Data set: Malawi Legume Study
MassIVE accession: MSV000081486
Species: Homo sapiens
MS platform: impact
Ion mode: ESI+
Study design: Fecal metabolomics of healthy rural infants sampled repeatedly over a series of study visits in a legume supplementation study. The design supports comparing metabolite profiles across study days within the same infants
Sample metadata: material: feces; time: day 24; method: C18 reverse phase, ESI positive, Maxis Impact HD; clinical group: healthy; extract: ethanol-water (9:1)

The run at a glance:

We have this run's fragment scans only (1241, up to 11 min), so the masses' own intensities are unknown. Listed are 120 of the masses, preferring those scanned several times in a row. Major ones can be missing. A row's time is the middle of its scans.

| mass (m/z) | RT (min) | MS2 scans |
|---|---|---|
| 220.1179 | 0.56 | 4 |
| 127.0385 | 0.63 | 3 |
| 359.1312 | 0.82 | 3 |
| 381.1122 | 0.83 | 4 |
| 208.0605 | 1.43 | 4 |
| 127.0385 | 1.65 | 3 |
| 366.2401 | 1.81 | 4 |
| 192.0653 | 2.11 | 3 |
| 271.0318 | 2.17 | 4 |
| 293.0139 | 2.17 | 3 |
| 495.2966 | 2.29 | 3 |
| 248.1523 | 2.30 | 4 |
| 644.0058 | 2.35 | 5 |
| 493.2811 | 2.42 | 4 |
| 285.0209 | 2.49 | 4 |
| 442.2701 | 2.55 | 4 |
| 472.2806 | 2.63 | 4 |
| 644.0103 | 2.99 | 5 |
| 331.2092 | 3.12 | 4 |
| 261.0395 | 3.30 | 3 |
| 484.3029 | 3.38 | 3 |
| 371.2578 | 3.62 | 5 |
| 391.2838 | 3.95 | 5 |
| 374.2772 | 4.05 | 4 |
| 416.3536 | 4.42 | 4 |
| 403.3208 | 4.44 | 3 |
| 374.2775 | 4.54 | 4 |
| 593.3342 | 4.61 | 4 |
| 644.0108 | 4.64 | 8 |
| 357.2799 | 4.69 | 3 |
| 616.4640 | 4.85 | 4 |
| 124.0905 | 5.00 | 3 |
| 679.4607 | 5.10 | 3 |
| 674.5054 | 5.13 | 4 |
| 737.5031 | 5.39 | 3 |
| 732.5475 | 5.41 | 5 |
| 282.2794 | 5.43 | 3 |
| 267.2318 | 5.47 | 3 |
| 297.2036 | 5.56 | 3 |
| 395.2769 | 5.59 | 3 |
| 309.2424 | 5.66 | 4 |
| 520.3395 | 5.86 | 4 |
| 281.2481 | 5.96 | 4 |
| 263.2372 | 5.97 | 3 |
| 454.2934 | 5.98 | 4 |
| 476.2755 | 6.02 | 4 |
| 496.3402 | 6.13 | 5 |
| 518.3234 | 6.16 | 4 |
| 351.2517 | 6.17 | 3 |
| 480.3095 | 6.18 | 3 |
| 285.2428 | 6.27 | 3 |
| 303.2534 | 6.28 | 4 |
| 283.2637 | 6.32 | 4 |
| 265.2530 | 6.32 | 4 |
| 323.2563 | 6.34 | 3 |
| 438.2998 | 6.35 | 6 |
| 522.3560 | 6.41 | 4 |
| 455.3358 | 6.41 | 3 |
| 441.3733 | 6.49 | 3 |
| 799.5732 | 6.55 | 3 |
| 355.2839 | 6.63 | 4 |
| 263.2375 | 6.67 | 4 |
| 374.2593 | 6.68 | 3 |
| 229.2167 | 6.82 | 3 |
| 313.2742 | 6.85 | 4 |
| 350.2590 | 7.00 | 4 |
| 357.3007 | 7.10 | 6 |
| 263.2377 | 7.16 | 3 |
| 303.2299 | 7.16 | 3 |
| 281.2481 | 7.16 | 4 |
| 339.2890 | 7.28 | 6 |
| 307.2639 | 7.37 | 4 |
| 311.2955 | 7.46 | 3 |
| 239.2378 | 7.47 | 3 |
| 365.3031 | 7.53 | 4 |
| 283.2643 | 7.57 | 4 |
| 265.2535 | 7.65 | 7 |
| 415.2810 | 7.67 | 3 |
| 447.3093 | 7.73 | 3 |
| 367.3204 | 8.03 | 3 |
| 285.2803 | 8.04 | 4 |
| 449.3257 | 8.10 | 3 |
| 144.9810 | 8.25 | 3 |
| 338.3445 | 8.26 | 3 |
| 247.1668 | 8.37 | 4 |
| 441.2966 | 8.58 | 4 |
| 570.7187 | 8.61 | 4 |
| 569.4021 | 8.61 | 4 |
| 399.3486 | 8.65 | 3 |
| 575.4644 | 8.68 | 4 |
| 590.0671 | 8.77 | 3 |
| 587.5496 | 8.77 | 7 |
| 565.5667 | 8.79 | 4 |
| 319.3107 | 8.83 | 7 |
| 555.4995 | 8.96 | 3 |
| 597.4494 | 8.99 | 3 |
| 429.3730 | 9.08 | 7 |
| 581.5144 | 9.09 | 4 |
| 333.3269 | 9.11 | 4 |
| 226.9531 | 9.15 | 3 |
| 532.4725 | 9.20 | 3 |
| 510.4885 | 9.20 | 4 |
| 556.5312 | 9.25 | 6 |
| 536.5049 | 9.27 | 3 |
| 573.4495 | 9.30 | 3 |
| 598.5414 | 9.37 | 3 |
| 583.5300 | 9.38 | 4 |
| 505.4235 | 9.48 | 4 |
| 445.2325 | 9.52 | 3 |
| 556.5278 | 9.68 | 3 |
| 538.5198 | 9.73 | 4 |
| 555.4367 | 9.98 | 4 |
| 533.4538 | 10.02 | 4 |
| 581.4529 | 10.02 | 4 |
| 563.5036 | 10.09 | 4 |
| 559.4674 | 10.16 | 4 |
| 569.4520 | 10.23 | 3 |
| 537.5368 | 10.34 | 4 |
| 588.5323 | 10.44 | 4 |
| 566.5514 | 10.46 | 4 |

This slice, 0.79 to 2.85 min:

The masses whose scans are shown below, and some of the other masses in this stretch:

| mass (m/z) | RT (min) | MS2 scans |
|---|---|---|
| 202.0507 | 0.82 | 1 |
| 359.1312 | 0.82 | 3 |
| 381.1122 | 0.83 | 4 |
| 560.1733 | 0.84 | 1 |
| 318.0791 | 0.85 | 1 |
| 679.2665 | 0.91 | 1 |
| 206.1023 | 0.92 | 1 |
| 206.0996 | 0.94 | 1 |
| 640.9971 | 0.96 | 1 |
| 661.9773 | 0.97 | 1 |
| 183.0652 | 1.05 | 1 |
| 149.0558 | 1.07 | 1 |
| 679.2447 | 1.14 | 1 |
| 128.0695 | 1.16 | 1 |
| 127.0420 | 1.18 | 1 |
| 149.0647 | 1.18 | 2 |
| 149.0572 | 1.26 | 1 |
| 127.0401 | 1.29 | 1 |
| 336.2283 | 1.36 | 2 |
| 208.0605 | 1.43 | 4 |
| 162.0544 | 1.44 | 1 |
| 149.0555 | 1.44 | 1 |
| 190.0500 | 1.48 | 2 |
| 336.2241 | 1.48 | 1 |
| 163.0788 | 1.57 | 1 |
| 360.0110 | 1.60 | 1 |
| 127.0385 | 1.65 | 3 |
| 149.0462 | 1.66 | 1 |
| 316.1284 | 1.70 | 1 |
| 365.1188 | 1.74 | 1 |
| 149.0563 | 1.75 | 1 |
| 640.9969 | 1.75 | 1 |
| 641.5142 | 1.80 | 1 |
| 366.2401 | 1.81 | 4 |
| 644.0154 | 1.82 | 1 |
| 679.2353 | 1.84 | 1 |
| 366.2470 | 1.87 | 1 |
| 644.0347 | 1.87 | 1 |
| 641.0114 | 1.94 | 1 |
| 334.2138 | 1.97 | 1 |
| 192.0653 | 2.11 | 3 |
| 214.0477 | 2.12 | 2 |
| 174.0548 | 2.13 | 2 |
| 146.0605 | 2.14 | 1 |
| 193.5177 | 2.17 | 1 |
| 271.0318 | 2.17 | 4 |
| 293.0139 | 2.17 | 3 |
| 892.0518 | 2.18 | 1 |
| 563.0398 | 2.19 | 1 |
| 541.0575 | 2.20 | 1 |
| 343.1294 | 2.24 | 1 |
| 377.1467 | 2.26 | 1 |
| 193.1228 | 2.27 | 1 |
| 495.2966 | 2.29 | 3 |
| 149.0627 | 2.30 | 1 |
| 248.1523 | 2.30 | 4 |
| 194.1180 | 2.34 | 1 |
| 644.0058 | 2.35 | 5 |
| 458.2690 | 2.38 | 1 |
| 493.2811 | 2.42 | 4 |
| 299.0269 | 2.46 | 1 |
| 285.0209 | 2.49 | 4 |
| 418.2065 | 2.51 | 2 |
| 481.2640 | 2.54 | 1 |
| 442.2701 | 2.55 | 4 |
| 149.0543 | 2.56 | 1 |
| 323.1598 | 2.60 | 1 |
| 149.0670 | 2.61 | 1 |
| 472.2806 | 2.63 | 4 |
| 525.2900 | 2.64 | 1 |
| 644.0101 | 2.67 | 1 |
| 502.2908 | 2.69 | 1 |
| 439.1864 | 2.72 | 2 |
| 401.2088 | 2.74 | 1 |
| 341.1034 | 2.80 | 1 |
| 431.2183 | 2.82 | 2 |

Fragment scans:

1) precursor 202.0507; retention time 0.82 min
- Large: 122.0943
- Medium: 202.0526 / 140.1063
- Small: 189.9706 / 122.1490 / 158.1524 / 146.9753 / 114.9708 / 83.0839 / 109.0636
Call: [M+Na]+ of C6H13NO3S, probably Cyclamate, O=S(=O)(O)NC1CCCCC1.
Fragment ions: m/z 122.0943 C6H13NNa+; m/z 202.0526 C6H13NNaO3S+ (precursor)
Ranked candidates for C6H13NO3S [M+Na]+: Cyclamate, O=S(=O)(O)NC1CCCCC1 (79%); not listed (21%)

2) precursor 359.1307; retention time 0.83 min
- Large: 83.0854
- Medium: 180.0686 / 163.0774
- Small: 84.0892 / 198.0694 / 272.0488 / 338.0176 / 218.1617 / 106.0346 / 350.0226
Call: Comes out with scan 1, and together they fit one molecule, C6H13NO3S, as [M+Na]+ there and [2M+H]+ here. Tentatively Cyclamate, O=S(=O)(O)NC1CCCCC1 (C6H13NO3S, [2M+H]+). Another ion of the same compound would help confirm this.
Fragment ions: m/z 83.0854 C6H11+; m/z 180.0686 C6H14NO3S+

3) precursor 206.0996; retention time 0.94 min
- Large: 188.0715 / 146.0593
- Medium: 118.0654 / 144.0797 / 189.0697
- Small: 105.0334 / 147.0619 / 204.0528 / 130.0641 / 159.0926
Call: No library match. No formula scored well. Low-mass fragments fit 118.0654 C8H8N+.

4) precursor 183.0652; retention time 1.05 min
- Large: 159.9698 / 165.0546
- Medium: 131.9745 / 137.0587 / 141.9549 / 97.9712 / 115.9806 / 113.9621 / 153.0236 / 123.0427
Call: Best ion formula, uncertain: C9H11O4+. A better scan would help confirm this. Some main peaks are unassigned, so the spectrum may be mixed.

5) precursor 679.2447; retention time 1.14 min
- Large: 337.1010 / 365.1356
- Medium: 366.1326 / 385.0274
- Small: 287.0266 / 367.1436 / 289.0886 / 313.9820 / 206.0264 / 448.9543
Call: Best ion formula, uncertain: C35H35N8O5S+.
Fragment ions: m/z 289.0886 C16H17O3S+
Ranked candidates for C35H34N8O5S [M+H]+: [C-]#[N+]C(=Cc1cc2c(s1)-c1ccc(N(C)CCOC(=O)NCc3ccc(COc4nc(N)nc5nc[nH]c45)cc3)cc1C2(C)C)C(=O)OC (35%); COC(=O)C(C#N)=Cc1cc2c(s1)-c1ccc(N(C)CCOC(=O)NCc3ccc(COc4nc(N)nc5nc[nH]c45)cc3)cc1C2(C)C (7%); not listed (58%)

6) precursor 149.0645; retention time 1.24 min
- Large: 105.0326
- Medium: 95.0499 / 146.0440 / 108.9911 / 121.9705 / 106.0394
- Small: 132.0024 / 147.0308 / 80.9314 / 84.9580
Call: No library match. No formula scored well.

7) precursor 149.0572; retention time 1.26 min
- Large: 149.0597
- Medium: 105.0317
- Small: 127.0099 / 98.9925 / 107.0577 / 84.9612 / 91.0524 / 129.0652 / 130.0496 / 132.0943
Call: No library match. No formula scored well.

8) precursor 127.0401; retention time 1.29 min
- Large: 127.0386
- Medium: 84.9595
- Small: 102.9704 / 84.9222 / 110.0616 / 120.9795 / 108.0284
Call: Reads as inorganic or metal-containing ion. A better scan would help confirm this.

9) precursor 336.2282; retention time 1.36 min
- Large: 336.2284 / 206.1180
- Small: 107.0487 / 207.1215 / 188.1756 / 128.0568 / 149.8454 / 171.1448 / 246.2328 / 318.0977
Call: Ion C18H30N3O3+, likely [M+H]+ of C18H29N3O3; structure open. A better scan would help confirm this.
Fragment ions: m/z 107.0487 C7H7O+; m/z 188.1756 C9H22N3O+; m/z 206.1180 C12H16NO2+; m/z 336.2284 C18H30N3O3+ (precursor)

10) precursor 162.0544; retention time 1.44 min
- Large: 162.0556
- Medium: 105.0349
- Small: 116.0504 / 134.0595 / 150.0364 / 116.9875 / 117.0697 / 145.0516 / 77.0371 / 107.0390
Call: Best ion formula, uncertain: C9H8NO2+.

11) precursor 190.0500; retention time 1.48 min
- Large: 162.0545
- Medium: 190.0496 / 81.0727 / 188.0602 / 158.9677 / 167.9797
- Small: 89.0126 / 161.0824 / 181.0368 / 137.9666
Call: [M+H]+ of C10H7NO3, probably Kynurenic acid, O=C(O)c1cc(=O)c2ccccc2[nH]1. A better scan would help confirm this.
Fragment ions: m/z 162.0545 C9H8NO2+; m/z 190.0496 C10H8NO3+ (precursor)
Ranked candidates for C10H7NO3 [M+H]+: Kynurenic acid, O=C(O)c1cc(=O)c2ccccc2[nH]1 (71%); not listed (29%)

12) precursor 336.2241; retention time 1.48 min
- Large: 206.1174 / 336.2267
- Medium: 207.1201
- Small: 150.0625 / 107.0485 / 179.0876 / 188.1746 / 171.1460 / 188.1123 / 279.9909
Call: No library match. No formula scored well.

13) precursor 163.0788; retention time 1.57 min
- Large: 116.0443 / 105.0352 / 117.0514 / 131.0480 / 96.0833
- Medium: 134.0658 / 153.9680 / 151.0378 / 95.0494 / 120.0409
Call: Best ion formula, uncertain: C7H15O2S+. A better scan would help confirm this.

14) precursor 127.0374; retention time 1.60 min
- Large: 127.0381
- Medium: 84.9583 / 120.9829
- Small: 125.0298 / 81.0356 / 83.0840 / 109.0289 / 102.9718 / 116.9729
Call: Reads as inorganic or metal-containing ion. A better scan would help confirm this.

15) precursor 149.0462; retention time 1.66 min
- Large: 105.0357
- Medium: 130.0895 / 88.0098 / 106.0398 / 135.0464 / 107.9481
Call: Best ion formula, uncertain: C6H5N4O+. A better scan would help confirm this.

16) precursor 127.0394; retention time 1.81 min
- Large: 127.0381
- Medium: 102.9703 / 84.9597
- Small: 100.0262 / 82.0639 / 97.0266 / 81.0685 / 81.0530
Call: Best ion formula, uncertain: C6H7O3+. A better scan would help confirm this.

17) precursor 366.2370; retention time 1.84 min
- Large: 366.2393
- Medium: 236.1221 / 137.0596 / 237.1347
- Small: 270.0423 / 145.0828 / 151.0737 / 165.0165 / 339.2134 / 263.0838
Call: Ion formula C19H32N3O4+; adduct and structure open. A better scan would help confirm this.

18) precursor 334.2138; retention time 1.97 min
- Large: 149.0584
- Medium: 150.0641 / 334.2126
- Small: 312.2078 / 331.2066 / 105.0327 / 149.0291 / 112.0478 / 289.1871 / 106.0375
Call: Ion C18H28N3O3+, likely [M+H]+ of C18H27N3O3; structure open. A better scan would help confirm this.
Fragment ions: m/z 105.0327 C7H5O+; m/z 149.0584 C7H7N3O+•; m/z 334.2126 C18H28N3O3+ (precursor)
Ranked candidates for C18H27N3O3 [M+H]+: CC(=O)NCCCNCCCCNC(=O)C=Cc1ccc(O)cc1 (in silico) (10%); not listed (90%)

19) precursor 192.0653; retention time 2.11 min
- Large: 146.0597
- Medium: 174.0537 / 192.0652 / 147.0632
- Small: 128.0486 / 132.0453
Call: [M+H]+ of C10H9NO3, probably (2-oxo-2,3-dihydro-1H-indol-3-yl)acetic acid, O=C(O)CC1C(O)=Nc2ccccc21. Likely class: Indoles and derivatives.
Fragment ions: m/z 128.0486 C9H6N+; m/z 146.0597 C9H8NO+; m/z 192.0652 C10H10NO3+ (precursor)
Ranked candidates for C10H9NO3 [M+H]+: (2-oxo-2,3-dihydro-1H-indol-3-yl)acetic acid, O=C(O)CC1C(O)=Nc2ccccc21 (78%); 4-hydroxy-1,2-dihydroquinoline-2-carboxylic acid, O=C(O)C1C=C(O)c2ccccc2N1 (3%); not listed (19%)

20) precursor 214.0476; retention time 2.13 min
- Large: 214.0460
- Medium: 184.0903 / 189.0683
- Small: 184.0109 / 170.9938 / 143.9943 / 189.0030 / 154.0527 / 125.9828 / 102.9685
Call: Elutes with scan 19, and together they fit one molecule, C10H9NO3, as [M+H]+ there and [M+Na]+ here. So this ion is probably C10H9NNaO3+.

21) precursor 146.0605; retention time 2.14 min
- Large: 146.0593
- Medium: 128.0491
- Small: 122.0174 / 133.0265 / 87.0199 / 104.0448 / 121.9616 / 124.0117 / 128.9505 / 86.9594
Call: Ion formula C9H8NO+; adduct and structure open. Possibly formed in the source.

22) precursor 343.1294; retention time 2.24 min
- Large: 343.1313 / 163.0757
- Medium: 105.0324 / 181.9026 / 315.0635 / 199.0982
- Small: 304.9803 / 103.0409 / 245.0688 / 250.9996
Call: Ion C18H19N2O5+, likely [M+H]+ of C18H18N2O5; structure open. A better scan would help confirm this.
Fragment ions: m/z 103.0409 C7H5N+•; m/z 105.0324 C7H5O+; m/z 163.0757 C10H11O2+; m/z 199.0982 C13H13NO+•; m/z 245.0688 C13H11NO4+•; m/z 343.1313 C18H19N2O5+ (precursor)

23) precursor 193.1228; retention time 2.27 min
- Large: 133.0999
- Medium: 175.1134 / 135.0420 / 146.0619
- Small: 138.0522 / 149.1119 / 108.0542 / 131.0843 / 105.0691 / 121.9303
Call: Ion formula C12H17O2+; adduct and structure open. A better scan would help confirm this.

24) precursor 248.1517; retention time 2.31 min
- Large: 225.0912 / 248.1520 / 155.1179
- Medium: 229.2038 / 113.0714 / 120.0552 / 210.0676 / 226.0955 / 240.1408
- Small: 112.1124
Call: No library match. No formula scored well. Low-mass fragments fit 120.0552 C6H6N3+, 113.0714 C5H9N2O+, 112.1124 C7H14N+.

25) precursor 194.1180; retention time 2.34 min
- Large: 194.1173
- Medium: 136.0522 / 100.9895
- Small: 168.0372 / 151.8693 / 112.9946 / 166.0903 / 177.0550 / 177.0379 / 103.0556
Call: Best ion formula, uncertain: C11H16NO2+.

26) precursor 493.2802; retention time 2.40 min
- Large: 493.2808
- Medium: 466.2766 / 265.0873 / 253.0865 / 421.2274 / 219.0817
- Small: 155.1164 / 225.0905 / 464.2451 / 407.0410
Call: Best ion formula, uncertain: C28H37N4O4+. A better scan would help confirm this.

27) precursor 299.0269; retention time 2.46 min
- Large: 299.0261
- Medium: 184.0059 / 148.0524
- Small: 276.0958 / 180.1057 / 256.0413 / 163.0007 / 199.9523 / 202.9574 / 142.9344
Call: Ion formula C10H11N4O3S2+; adduct and structure open. A better scan would help confirm this.

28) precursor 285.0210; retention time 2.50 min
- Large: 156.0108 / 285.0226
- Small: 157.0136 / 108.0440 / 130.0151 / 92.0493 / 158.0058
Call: [M+H]+ of C10H9ClN4O2S, probably Sulfachloropyridazine, Nc1ccc(S(=O)(=O)Nc2ccc(Cl)nn2)cc1.
Fragment ions: m/z 92.0493 C6H6N+ from *c1ccc(N)cc1; m/z 108.0440 C6H6NO+; m/z 156.0108 C6H6NO2S+ from *S(=O)(=O)c1ccc(N)cc1; m/z 285.0226 C10H10ClN4O2S+ (precursor)
Ranked candidates for C10H9ClN4O2S [M+H]+: Sulfachloropyridazine, Nc1ccc(S(=O)(=O)Nc2ccc(Cl)nn2)cc1 (88%); Sulfaclozine, Nc1ccc(S(=O)(=O)Nc2cncc(Cl)n2)cc1 (4%); not listed (8%)

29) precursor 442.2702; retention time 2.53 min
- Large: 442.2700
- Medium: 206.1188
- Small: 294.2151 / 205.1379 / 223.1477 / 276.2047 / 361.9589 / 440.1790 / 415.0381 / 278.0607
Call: Best ion formula, uncertain: C25H36N3O4+. A better scan would help confirm this.
Fragment ions: m/z 206.1188 C12H16NO2+; m/z 223.1477 C17H19+; m/z 442.2700 C25H36N3O4+ (precursor)

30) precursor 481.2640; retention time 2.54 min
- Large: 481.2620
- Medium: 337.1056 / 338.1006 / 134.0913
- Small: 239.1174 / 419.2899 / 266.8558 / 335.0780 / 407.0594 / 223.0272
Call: Best ion formula, uncertain: C20H42NaO11+. Another ion of the same compound would help confirm this.

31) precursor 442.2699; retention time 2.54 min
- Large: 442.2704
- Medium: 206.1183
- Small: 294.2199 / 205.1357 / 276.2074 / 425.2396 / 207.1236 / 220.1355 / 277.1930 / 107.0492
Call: Best ion formula, uncertain: C25H36N3O4+. A better scan would help confirm this.
Fragment ions: m/z 107.0492 C7H7O+; m/z 206.1183 C12H16NO2+; m/z 276.2074 C16H26N3O+; m/z 294.2199 C21H28N+; m/z 442.2704 C25H36N3O4+ (precursor)

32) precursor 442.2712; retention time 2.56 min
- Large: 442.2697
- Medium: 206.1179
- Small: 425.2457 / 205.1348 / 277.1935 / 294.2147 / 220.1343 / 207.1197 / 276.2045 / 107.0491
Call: Ion C25H36N3O4+, likely [M+H]+ of C25H35N3O4; structure open.
Fragment ions: m/z 107.0491 C7H7O+; m/z 205.1348 C12H17N2O+; m/z 206.1179 C12H16NO2+; m/z 220.1343 C13H18NO2+; m/z 277.1935 C21H25+; m/z 425.2457 C25H33N2O4+; m/z 442.2697 C25H36N3O4+ (precursor)
Ranked candidates for C25H35N3O4 [M+H]+: NCCCCN(CCCNC(=O)CCc1ccc(O)cc1)C(=O)CCc1ccc(O)cc1 (in silico) (11%); O=C(CCc1ccc(O)cc1)NCCCCNCCCNC(=O)CCc1ccc(O)cc1 (in silico) (5%); not listed (84%)

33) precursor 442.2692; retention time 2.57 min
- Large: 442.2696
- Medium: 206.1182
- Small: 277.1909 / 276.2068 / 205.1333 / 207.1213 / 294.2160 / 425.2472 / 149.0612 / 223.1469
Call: Ion C25H36N3O4+, likely [M+H]+ of C25H35N3O4; structure open. Likely class: Phenols.
Fragment ions: m/z 205.1333 C12H17N2O+; m/z 206.1182 C12H16NO2+; m/z 223.1469 C17H19+; m/z 276.2068 C16H26N3O+; m/z 277.1909 C16H25N2O2+; m/z 294.2160 C16H28N3O2+; m/z 442.2696 C25H36N3O4+ (precursor)
Ranked candidates for C25H35N3O4 [M+H]+: NCCCCN(CCCNC(=O)CCc1ccc(O)cc1)C(=O)CCc1ccc(O)cc1 (in silico) (11%); O=C(CCc1ccc(O)cc1)NCCCCNCCCNC(=O)CCc1ccc(O)cc1 (in silico) (5%); not listed (84%)

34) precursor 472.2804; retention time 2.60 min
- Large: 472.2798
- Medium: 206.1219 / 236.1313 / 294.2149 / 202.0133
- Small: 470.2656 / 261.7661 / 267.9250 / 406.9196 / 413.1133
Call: Best ion formula, uncertain: C26H38N3O5+. A better scan would help confirm this.

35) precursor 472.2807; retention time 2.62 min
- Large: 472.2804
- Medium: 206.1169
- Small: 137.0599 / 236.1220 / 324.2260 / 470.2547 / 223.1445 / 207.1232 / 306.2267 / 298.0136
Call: Ion C26H38N3O5+, likely [M+H]+ of C26H37N3O5; structure open. A better scan would help confirm this.
Fragment ions: m/z 137.0599 C8H9O2+; m/z 206.1169 C12H16NO2+; m/z 223.1445 C12H19N2O2+; m/z 306.2267 C15H32NO5+; m/z 324.2260 C17H30N3O3+; m/z 472.2804 C26H38N3O5+ (precursor)

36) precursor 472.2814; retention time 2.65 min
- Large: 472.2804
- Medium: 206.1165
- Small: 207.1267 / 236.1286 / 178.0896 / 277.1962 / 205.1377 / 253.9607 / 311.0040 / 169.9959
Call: Best ion formula, uncertain: C26H38N3O5+. A better scan would help confirm this.

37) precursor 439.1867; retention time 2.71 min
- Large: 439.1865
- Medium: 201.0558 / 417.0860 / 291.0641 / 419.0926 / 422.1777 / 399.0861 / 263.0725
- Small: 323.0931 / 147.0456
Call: Best ion formula, uncertain: C24H27N2O6+. A better scan would help confirm this.

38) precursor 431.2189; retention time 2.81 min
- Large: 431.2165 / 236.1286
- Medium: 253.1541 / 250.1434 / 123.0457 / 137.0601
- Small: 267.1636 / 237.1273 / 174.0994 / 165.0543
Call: Best ion formula, uncertain: C23H31N2O6+.
Fragment ions: m/z 137.0601 C8H9O2+; m/z 165.0543 C9H9O3+; m/z 236.1286 C13H18NO3+; m/z 237.1273 C17H17O+; m/z 250.1434 C14H20NO3+; m/z 253.1541 C13H21N2O3+; m/z 431.2165 C23H31N2O6+ (precursor)

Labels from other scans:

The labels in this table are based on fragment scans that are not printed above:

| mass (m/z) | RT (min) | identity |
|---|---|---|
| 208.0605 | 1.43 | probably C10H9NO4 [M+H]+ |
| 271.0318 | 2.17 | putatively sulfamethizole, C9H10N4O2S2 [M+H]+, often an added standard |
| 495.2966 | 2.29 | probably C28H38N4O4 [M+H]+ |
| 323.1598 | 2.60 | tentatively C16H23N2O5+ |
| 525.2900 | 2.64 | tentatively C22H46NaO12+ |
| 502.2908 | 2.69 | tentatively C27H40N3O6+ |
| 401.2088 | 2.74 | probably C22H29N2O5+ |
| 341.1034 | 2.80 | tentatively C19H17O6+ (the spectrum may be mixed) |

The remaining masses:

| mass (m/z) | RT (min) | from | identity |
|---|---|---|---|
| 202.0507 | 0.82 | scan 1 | likely Cyclamate, C6H13NO3S [M+Na]+ |
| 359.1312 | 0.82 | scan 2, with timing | probably [2M+H]+ of the molecule that gives 202.0507 (likely Cyclamate) |
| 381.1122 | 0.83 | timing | probably [2M+Na]+ of the molecule that gives 202.0507 (likely Cyclamate) |
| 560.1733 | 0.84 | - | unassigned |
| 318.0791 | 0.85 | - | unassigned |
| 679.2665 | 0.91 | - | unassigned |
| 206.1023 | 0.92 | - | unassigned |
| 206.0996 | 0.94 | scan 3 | unassigned |
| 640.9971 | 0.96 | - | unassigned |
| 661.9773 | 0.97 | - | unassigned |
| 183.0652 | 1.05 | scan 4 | tentatively C9H11O4+ (the spectrum may be mixed) |
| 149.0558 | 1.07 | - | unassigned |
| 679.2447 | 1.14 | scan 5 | tentatively C35H35N8O5S+ |
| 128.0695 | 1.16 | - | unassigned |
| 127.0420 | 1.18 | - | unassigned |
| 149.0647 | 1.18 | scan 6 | unassigned |
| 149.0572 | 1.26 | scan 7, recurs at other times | unassigned (perhaps background, or a peak's tail) |
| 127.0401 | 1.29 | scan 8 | probably an inorganic or metal-containing ion |
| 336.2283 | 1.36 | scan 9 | probably C18H29N3O3 [M+H]+ |
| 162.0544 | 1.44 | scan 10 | tentatively C9H8NO2+ |
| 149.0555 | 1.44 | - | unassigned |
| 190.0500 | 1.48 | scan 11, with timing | likely Kynurenic acid, C10H7NO3 [M+H]+, though it may just be [M+H-H2O]+ of the molecule that gives 208.0605 (C10H9NO4) |
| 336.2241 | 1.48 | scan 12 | unassigned |
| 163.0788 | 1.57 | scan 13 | tentatively C7H15O2S+ |
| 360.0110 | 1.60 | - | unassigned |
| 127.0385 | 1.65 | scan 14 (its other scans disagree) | probably an inorganic or metal-containing ion |
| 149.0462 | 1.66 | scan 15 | tentatively C6H5N4O+ |
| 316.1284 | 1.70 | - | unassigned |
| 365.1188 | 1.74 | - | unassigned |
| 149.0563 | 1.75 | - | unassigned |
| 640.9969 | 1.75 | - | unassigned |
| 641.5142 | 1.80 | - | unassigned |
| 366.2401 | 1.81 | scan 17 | probably C19H32N3O4+ |
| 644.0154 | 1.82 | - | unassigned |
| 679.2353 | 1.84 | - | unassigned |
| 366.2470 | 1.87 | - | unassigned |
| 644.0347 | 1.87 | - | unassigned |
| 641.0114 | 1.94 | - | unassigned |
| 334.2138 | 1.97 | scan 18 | probably C18H27N3O3 [M+H]+ |
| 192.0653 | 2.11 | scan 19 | likely (2-oxo-2,3-dihydro-1H-indol-3-yl)acetic acid, C10H9NO3 [M+H]+ |
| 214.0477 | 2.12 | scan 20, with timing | probably [M+Na]+ of the molecule that gives 192.0653 (likely (2-oxo-2,3-dihydro-1H-indol-3-yl)acetic acid) |
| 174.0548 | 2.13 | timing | probably [M+H-H2O]+ of the molecule that gives 192.0653 (likely (2-oxo-2,3-dihydro-1H-indol-3-yl)acetic acid) |
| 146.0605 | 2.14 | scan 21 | probably C9H8NO+ |
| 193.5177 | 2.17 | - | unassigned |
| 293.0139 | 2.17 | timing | probably [M+Na]+ of the molecule that gives 271.0318 (putatively sulfamethizole), often an added standard |
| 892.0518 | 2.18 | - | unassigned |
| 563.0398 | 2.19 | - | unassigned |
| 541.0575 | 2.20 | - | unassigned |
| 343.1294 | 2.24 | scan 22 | probably C18H18N2O5 [M+H]+ |
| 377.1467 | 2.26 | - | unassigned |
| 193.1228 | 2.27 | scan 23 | probably C12H17O2+ |
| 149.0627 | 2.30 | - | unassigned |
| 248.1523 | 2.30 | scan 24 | unassigned |
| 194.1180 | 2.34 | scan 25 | tentatively C11H16NO2+ |
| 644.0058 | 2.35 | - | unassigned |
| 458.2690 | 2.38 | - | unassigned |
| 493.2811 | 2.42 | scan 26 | tentatively C28H37N4O4+ |
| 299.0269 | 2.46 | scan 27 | probably C10H11N4O3S2+ |
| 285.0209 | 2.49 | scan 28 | likely Sulfachloropyridazine, C10H9ClN4O2S [M+H]+, often an added standard |
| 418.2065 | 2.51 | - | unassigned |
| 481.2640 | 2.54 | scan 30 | tentatively C20H42NaO11+ |
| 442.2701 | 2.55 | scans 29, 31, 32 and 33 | probably C25H35N3O4 [M+H]+ |
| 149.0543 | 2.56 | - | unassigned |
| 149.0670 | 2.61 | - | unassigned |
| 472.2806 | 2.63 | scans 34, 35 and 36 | probably C26H37N3O5 [M+H]+ |
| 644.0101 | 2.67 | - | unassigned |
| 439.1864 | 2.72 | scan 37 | tentatively C24H27N2O6+ |
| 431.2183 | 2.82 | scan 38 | tentatively C23H31N2O6+ |

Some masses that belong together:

- At 0.82 min, 3 masses probably come from one molecule, likely Cyclamate (C6H13NO3S): 202.0507 [M+Na]+, 359.1312 [2M+H]+ and 381.1122 [2M+Na]+.
- At 2.11 min, 3 masses probably come from one molecule, likely (2-oxo-2,3-dihydro-1H-indol-3-yl)acetic acid (C10H9NO3): 192.0653 [M+H]+, 214.0477 [M+Na]+ and 174.0548 [M+H-H2O]+.
- At 2.17 min, 2 masses probably come from one molecule, putatively sulfamethizole (C9H10N4O2S2), often an added standard: 271.0318 [M+H]+ and 293.0139 [M+Na]+.